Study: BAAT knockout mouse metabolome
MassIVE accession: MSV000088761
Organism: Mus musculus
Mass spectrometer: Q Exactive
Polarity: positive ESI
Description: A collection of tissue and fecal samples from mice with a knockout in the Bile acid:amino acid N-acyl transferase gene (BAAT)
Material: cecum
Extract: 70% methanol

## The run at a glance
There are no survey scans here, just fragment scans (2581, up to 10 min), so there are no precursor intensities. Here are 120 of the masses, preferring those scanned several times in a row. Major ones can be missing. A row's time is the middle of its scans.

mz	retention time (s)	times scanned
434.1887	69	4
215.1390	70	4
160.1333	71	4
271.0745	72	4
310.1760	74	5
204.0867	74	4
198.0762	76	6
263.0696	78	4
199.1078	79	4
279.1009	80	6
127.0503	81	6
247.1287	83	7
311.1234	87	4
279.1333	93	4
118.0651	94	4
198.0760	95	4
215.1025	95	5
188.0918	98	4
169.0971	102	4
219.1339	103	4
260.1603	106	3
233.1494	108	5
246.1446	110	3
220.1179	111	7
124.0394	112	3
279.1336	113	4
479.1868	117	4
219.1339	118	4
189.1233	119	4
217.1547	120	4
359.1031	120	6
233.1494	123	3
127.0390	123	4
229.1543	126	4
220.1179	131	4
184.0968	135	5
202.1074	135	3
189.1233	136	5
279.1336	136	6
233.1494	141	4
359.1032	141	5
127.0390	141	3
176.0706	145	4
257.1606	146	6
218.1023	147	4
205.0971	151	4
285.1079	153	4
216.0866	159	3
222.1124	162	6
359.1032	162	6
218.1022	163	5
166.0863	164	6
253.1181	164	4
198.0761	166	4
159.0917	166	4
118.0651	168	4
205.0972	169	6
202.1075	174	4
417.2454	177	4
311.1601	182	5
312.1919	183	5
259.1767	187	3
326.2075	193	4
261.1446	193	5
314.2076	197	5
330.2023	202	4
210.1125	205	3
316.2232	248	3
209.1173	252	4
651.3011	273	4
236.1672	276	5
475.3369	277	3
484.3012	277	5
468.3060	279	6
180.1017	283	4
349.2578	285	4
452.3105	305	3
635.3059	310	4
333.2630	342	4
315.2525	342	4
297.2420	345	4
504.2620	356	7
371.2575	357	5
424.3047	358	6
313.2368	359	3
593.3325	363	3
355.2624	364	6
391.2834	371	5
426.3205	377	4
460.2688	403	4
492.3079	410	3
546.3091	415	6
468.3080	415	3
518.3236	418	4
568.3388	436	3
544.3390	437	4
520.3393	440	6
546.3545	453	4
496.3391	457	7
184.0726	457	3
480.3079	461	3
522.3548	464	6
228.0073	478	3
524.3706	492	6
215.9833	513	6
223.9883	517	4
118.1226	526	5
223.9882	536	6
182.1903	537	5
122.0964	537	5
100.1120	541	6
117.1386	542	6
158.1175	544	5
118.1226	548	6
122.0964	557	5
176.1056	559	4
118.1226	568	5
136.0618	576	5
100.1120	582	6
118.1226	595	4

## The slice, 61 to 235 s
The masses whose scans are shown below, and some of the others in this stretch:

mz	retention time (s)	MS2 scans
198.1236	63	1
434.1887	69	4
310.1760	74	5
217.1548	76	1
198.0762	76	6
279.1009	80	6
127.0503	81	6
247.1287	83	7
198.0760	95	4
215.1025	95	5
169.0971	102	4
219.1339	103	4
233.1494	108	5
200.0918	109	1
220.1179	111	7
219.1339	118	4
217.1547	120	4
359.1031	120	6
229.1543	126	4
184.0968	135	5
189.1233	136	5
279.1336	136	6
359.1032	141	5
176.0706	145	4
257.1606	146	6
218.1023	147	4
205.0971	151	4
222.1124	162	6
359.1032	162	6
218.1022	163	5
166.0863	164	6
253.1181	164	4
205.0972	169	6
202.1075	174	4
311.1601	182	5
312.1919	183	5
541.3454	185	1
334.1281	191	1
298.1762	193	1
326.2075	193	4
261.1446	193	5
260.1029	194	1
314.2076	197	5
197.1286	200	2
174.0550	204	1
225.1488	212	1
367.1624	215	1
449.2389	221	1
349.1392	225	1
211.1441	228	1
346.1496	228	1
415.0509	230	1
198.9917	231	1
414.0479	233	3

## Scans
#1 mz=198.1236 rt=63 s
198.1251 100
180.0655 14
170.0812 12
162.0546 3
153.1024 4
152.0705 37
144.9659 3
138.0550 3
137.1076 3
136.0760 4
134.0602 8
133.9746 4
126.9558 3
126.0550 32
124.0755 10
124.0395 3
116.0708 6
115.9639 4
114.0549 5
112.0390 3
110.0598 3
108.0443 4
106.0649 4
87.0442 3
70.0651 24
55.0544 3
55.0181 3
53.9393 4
Mass differences fit CH3NO to 153.1024. Tentative formulas, best first: C9H16N3O2+ 0.86. Top candidate: [M+H]+ of C9H15N3O2. Under C9H16N3O2+: assigned product ions: 153.1024 C8H13N2O+, 152.0705 C8H10NO2+, 138.0550 C7H8NO2+, 137.1076 C8H13N2+, 136.0760 C8H10NO+, 134.0602 C8H8NO+, 126.0550 C6H8NO2+, 124.0755 C7H10NO+, 124.0395 C6H6NO2+, 116.0708 C5H10NO2+, 114.0549 C5H8NO2+, 112.0390 C5H6NO2+, 110.0598 C6H8NO+, 108.0443 C6H6NO+, 106.0649 C7H8N+, 87.0442 C4H7O2+, 70.0651 C4H8N+, 55.0544 C4H7+, 55.0181 C3H3O+. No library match.

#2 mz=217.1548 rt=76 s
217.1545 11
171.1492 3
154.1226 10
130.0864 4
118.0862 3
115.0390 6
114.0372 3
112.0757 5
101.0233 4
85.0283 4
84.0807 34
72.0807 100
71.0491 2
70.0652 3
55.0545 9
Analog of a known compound (CCC=CCCCNCC(=O)NC(C(=O)O)C(C)C); mass difference -54.0470, -C4H6. That gives C10H20N2O3 ([M+H]+). The link is tentative.
Fragment ions:
m/z 217.1545 precursor
m/z 171.1492 C9H19N2O+
m/z 118.0862 C5H12NO2+
m/z 84.0807 C5H10N+
m/z 72.0807 C4H10N+
m/z 70.0652 C4H8N+
m/z 55.0545 C4H7+

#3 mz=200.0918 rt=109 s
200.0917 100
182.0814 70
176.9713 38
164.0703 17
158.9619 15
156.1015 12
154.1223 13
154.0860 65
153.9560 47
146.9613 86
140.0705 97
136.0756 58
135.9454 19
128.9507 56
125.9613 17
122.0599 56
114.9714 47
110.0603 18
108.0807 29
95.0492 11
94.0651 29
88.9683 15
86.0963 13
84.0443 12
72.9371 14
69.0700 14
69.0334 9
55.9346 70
The ion is C9H14NO4+.
Fragment ions:
m/z 200.0917 precursor
m/z 182.0814 C9H12NO3+
m/z 164.0703 C9H10NO2+
m/z 156.1015 C8H14NO2+
m/z 154.0860 C8H12NO2+
m/z 140.0705 C7H10NO2+
m/z 136.0756 C8H10NO+
m/z 122.0599 C7H8NO+
m/z 110.0603 C6H8NO+
m/z 108.0807 C7H10N+
m/z 95.0492 C6H7O+
m/z 94.0651 C6H8N+
m/z 86.0963 C5H12N+
m/z 84.0443 C4H6NO+
m/z 69.0700 C5H9+
m/z 69.0334 C4H5O+

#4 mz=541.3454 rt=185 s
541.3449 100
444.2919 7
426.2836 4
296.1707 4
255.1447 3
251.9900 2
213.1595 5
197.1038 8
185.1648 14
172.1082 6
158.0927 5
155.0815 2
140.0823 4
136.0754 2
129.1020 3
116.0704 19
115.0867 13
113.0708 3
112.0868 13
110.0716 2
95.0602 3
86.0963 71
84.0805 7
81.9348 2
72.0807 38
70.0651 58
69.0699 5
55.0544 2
C24H45N8O6+; most likely C24H44N8O6 as [M+H]+. No structure assigned. Likely class: Polypeptides.
Fragment ions:
m/z 541.3449 precursor
m/z 444.2919 C19H38N7O5+
m/z 296.1707 C13H22N5O3+
m/z 213.1595 C11H21N2O2+
m/z 197.1038 C8H13N4O2+
m/z 185.1648 C10H21N2O+
m/z 172.1082 C7H14N3O2+
m/z 158.0927 C6H12N3O2+
m/z 140.0823 C6H10N3O+
m/z 129.1020 C6H13N2O+
m/z 116.0704 C5H10NO2+
m/z 115.0867 C5H11N2O+
m/z 113.0708 C5H9N2O+
m/z 112.0868 C5H10N3+
m/z 86.0963 C5H12N+
m/z 84.0805 C5H10N+
m/z 72.0807 C4H10N+
m/z 70.0651 C4H8N+
m/z 69.0699 C5H9+

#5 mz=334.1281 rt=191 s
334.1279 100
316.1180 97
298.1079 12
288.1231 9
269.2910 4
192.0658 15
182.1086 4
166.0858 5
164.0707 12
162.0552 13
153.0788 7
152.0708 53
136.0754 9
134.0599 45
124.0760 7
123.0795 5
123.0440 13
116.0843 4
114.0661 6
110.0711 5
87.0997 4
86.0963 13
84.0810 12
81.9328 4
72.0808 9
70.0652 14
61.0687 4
The ion is C17H20NO6+.
Fragment ions:
m/z 334.1279 precursor
m/z 316.1180 C17H18NO5+
m/z 298.1079 C17H16NO4+
m/z 288.1231 C16H18NO4+
m/z 192.0658 C10H10NO3+
m/z 166.0858 C9H12NO2+
m/z 164.0707 C9H10NO2+
m/z 162.0552 C9H8NO2+
m/z 152.0708 C8H10NO2+
m/z 136.0754 C8H10NO+
m/z 134.0599 C8H8NO+
m/z 124.0760 C7H10NO+
m/z 123.0795 C8H11O+
m/z 123.0440 C7H7O2+
m/z 86.0963 C5H12N+
m/z 84.0810 C5H10N+
m/z 72.0808 C4H10N+
m/z 70.0652 C4H8N+

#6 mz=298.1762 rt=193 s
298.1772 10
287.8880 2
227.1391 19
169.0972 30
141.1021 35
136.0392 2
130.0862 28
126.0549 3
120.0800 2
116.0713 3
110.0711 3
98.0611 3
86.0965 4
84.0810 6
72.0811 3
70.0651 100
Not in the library, but it fragments like alanylprolyllysine (CC(N)C(=O)N1CCCC1C(=O)NC(CCCCN)C(=O)O) offset by -17.0265 = -H3N. That gives C14H24N3O4+. The scaffold is a hypothesis.
Fragment ions:
m/z 298.1772 precursor
m/z 227.1391 C11H19N2O3+
m/z 169.0972 C8H13N2O2+
m/z 141.1021 C7H13N2O+
m/z 130.0862 C6H12NO2+
m/z 126.0549 C6H8NO2+
m/z 116.0713 C5H10NO2+
m/z 84.0810 C5H10N+
m/z 70.0651 C4H8N+

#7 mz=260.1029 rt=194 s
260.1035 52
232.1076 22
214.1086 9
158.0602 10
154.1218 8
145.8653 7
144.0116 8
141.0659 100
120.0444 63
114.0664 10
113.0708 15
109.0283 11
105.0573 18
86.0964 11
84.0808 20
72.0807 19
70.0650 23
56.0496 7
Ion C13H14N3O3+; neutral C13H13N3O3, RDBE 9; structure open.
Fragment ions:
m/z 260.1035 precursor
m/z 232.1076 C12H14N3O2+
m/z 158.0602 C10H8NO+
m/z 141.0659 C6H9N2O2+
m/z 120.0444 C7H6NO+
m/z 114.0664 C4H8N3O+
m/z 113.0708 C5H9N2O+
m/z 109.0283 C6H5O2+
m/z 105.0573 C7H7N+•
m/z 84.0808 C5H10N+
m/z 70.0650 C4H8N+
m/z 56.0496 C3H6N+

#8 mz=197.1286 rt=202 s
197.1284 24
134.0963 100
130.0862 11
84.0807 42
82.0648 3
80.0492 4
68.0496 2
The ion is C10H17N2O2+. Likely class: Carboxylic acids and derivatives.
Fragment ions:
m/z 197.1284 precursor
m/z 134.0963 C9H12N+
m/z 130.0862 C6H12NO2+
m/z 84.0807 C5H10N+

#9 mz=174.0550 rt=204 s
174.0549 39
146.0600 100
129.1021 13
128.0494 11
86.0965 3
C10H8NO2+; most likely C10H7NO2 as [M+H]+. No structure assigned.
Fragment ions:
m/z 174.0549 precursor
m/z 146.0600 C9H8NO+
m/z 128.0494 C9H6N+
Possible structures for C10H7NO2 [M+H]+ (probability):
6% N-Phenylmaleimide, O=C1C=CC(=O)N1c1ccccc1
5% 2-quinolinecarboxylic acid, O=C(O)c1ccc2ccccc2n1
89% not listed

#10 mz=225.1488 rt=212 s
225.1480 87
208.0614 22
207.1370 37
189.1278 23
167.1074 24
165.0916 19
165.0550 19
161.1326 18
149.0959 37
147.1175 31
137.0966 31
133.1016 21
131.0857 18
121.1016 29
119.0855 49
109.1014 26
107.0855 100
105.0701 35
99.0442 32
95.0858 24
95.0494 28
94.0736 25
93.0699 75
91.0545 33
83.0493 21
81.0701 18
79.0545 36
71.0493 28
The ion is C13H21O3+.
Fragment ions:
m/z 225.1480 precursor
m/z 207.1370 C13H19O2+
m/z 189.1278 C13H17O+
m/z 167.1074 C10H15O2+
m/z 165.0916 C10H13O2+
m/z 161.1326 C12H17+
m/z 149.0959 C10H13O+
m/z 147.1175 C11H15+
m/z 137.0966 C9H13O+
m/z 133.1016 C10H13+
m/z 131.0857 C10H11+
m/z 121.1016 C9H13+
m/z 119.0855 C9H11+
m/z 109.1014 C8H13+
m/z 107.0855 C8H11+
m/z 105.0701 C8H9+
m/z 99.0442 C5H7O2+
m/z 95.0858 C7H11+
m/z 95.0494 C6H7O+
m/z 93.0699 C7H9+
m/z 91.0545 C7H7+
m/z 83.0493 C5H7O+
m/z 81.0701 C6H9+
m/z 79.0545 C6H7+
m/z 71.0493 C4H7O+

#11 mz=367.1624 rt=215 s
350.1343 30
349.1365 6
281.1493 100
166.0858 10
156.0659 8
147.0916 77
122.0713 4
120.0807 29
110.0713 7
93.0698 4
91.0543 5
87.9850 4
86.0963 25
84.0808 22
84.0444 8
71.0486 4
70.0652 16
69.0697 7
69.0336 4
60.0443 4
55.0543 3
The ion is C16H28KN2O5+. Another ion of the same compound would help confirm this.
Fragment ions:
m/z 281.1493 C14H21N2O4+
m/z 166.0858 C9H12NO2+
m/z 156.0659 C7H10NO3+
m/z 147.0916 C9H11N2+
m/z 120.0807 C8H10N+
m/z 93.0698 C7H9+
m/z 91.0543 C7H7+
m/z 86.0963 C5H12N+
m/z 84.0808 C5H10N+
m/z 84.0444 C4H6NO+
m/z 71.0486 C4H7O+
m/z 70.0652 C4H8N+
m/z 69.0697 C5H9+

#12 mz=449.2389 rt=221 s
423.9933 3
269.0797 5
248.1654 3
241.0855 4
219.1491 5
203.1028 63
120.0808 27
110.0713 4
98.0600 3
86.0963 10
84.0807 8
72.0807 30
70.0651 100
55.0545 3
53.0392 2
C22H33N4O6+; most likely C22H32N4O6 as [M+H]+. No structure assigned. Likely class: Polypeptides.
Fragment ions:
m/z 241.0855 C15H13O3+
m/z 219.1491 C13H19N2O+
m/z 203.1028 C8H15N2O4+
m/z 120.0808 C8H10N+
m/z 110.0713 C5H8N3+
m/z 86.0963 C5H12N+
m/z 84.0807 C5H10N+
m/z 72.0807 C4H10N+
m/z 70.0651 C4H8N+
Possible structures for C22H32N4O6 [M+H]+ (probability):
21% CC(C)C(N)C(=O)NC(Cc1ccccc1)C(=O)N1CCCC1C(=O)NC(CO)C(=O)O (in silico)
79% not listed

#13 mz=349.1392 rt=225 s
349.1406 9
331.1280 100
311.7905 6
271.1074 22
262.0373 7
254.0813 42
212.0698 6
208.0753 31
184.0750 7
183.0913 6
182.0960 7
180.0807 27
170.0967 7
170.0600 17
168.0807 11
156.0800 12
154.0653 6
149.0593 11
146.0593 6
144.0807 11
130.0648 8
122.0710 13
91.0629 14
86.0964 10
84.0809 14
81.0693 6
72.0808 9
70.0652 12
C17H21N2O6+; most likely C17H20N2O6 as [M+H]+. No structure assigned.
Fragment ions:
m/z 349.1406 precursor
m/z 331.1280 C17H19N2O5+
m/z 271.1074 C15H15N2O3+
m/z 254.0813 C15H12NO3+
m/z 212.0698 C13H10NO2+
m/z 208.0753 C14H10NO+
m/z 184.0750 C12H10NO+
m/z 183.0913 C12H11N2+
m/z 182.0960 C13H12N+
m/z 180.0807 C13H10N+
m/z 170.0967 C12H12N+
m/z 170.0600 C11H8NO+
m/z 168.0807 C12H10N+
m/z 156.0800 C11H10N+
m/z 154.0653 C11H8N+
m/z 149.0593 C9H9O2+
m/z 146.0593 C9H8NO+
m/z 144.0807 C10H10N+
m/z 130.0648 C9H8N+
m/z 86.0964 C5H12N+
m/z 84.0809 C5H10N+
m/z 81.0693 C6H9+
m/z 72.0808 C4H10N+
m/z 70.0652 C4H8N+

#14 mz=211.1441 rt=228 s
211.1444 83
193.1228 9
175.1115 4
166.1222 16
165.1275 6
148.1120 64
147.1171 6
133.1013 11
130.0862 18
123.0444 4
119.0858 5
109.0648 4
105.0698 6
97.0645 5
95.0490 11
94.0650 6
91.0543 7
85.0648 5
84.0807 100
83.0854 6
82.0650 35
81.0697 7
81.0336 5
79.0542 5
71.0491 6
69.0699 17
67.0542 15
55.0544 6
The ion is C11H19N2O2+. Likely class: Carboxylic acids and derivatives.
Fragment ions:
m/z 211.1444 precursor
m/z 166.1222 C10H16NO+
m/z 148.1120 C10H14N+
m/z 133.1013 C10H13+
m/z 130.0862 C6H12NO2+
m/z 119.0858 C9H11+
m/z 105.0698 C8H9+
m/z 97.0645 C6H9O+
m/z 95.0490 C6H7O+
m/z 94.0650 C6H8N+
m/z 91.0543 C7H7+
m/z 85.0648 C5H9O+
m/z 84.0807 C5H10N+
m/z 83.0854 C6H11+
m/z 82.0650 C5H8N+
m/z 81.0697 C6H9+
m/z 81.0336 C5H5O+
m/z 79.0542 C6H7+
m/z 71.0491 C4H7O+
m/z 69.0699 C5H9+
m/z 67.0542 C5H7+
m/z 55.0544 C4H7+
Possible structures for C11H18N2O2 [M+H]+ (probability):
11% NC(CCCCNC1=CC=CC1)C(=O)O (in silico)
6% NC(CCCCN1C=CC=CC1)C(=O)O (in silico)
83% not listed

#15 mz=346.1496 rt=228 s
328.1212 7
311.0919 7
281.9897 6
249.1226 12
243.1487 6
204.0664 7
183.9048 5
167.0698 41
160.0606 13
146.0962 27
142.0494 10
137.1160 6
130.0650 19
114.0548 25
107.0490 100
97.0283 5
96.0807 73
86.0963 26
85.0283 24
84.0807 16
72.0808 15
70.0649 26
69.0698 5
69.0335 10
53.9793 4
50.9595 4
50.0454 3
The ion is C15H24NO8+. A better scan would help confirm this.
Fragment ions:
m/z 167.0698 C9H11O3+
m/z 160.0606 C6H10NO4+
m/z 107.0490 C7H7O+
m/z 97.0283 C5H5O2+
m/z 85.0283 C4H5O2+
m/z 69.0698 C5H9+
m/z 69.0335 C4H5O+

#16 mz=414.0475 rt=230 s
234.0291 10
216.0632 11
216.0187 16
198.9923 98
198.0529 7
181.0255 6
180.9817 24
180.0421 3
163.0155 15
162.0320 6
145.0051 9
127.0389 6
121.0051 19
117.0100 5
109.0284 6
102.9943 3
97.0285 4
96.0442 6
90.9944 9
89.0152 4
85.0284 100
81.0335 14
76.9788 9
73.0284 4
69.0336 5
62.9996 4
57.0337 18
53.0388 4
Tentative: Sucralose (C12H19Cl3O8, [M+NH4]+), OCC1OC(OC2(CCl)OC(CCl)C(O)C2O)C(O)C(O)C1Cl, or a close isomer. (Organic oxygen compounds / Organooxygen compounds).
Fragment ions:
m/z 234.0291 C6H14Cl2NO4+
m/z 216.0632 C6H15ClNO5+
m/z 216.0187 C6H12Cl2NO3+
m/z 198.9923 C6H9Cl2O3+
m/z 198.0529 C6H13ClNO4+
m/z 181.0255 C6H10ClO4+
m/z 180.9817 C6H7Cl2O2+
m/z 180.0421 C6H11ClNO3+
m/z 163.0155 C6H8ClO3+
m/z 145.0051 C6H6ClO2+
m/z 127.0389 C6H7O3+
m/z 121.0051 C4H6ClO2+
m/z 90.9944 C3H4ClO+
m/z 85.0284 C4H5O2+

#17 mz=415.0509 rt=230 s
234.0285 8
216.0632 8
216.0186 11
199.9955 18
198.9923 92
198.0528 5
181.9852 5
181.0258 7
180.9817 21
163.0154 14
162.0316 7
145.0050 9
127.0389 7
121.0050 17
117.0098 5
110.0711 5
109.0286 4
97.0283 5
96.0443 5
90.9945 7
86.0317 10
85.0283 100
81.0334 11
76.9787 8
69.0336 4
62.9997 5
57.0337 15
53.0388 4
Small ions: 127.0389 C6H7O3+, 110.0711 C5H8N3+, 85.0283 C4H5O2+, 81.0334 C5H5O+, 57.0337 C3H5O+. No formula scored well. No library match.

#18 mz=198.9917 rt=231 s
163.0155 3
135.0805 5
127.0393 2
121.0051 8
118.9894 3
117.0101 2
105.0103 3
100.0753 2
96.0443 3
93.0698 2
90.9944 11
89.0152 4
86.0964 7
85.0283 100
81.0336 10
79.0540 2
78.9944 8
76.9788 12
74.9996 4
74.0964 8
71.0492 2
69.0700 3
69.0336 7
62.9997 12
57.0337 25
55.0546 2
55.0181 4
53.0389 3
The ion is C6H9Cl2O3+. Another ion of the same compound would help confirm this.
Fragment ions:
m/z 121.0051 C4H6ClO2+
m/z 90.9944 C3H4ClO+
m/z 89.0152 C4H6Cl+
m/z 85.0283 C4H5O2+
m/z 81.0336 C5H5O+
m/z 78.9944 C2H4ClO+
m/z 76.9788 C2H2ClO+
m/z 74.9996 C3H4Cl+
m/z 69.0336 C4H5O+
m/z 62.9997 C2H4Cl+
m/z 57.0337 C3H5O+
m/z 55.0181 C3H3O+

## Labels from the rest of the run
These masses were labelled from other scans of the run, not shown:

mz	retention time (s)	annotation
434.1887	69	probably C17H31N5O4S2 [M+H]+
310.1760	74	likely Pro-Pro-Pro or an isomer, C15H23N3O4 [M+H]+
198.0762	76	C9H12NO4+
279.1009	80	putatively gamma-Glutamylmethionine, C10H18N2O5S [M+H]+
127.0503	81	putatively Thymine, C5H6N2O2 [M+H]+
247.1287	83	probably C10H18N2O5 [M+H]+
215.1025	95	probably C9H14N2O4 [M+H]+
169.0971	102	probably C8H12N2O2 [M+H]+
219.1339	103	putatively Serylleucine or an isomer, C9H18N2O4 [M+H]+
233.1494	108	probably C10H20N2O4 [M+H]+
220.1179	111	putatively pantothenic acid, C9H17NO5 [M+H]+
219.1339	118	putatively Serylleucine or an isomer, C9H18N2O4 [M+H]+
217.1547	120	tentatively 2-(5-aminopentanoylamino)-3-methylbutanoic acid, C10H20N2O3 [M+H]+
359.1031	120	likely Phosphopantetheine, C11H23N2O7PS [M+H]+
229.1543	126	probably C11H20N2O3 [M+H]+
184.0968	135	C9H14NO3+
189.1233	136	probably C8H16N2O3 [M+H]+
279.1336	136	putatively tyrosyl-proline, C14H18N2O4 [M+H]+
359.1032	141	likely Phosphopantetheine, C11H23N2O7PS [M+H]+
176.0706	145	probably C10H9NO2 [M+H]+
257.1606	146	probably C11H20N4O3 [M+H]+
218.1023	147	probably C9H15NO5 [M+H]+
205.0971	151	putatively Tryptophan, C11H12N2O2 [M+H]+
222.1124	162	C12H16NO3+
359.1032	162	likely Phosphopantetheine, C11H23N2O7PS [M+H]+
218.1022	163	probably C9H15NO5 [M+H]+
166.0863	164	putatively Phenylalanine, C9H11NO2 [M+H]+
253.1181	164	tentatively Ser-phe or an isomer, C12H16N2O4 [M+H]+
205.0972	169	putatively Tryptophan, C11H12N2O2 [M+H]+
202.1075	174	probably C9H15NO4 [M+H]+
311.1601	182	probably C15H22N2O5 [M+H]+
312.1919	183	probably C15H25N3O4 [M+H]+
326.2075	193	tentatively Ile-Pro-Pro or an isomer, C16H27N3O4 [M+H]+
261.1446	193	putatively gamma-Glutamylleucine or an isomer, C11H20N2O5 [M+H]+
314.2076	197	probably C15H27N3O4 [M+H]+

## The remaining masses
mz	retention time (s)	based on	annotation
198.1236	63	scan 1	unknown
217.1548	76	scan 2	probably C10H20N2O3 [M+H]+
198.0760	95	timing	probably [M+H-NH3]+ of the molecule that gives 215.1025 (C9H14N2O4)
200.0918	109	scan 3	C9H14NO4+
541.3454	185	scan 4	probably C24H44N8O6 [M+H]+
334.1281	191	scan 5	C17H20NO6+
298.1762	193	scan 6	C14H24N3O4+
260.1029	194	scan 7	C13H14N3O3+
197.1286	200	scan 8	C10H17N2O2+
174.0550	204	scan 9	probably C10H7NO2 [M+H]+
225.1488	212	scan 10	C13H21O3+
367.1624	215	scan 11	probably C16H28KN2O5+
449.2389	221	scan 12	probably C22H32N4O6 [M+H]+
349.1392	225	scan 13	probably C17H20N2O6 [M+H]+
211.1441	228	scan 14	C11H19N2O2+
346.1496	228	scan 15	probably C15H24NO8+
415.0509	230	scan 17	unknown
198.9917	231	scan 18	probably C6H9Cl2O3+
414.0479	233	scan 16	tentatively Sucralose or an isomer, C12H19Cl3O8 [M+NH4]+

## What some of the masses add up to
- At 95 s, 2 masses probably come from one molecule, C9H14N2O4: 215.1025 [M+H]+ and 198.0760 [M+H-NH3]+.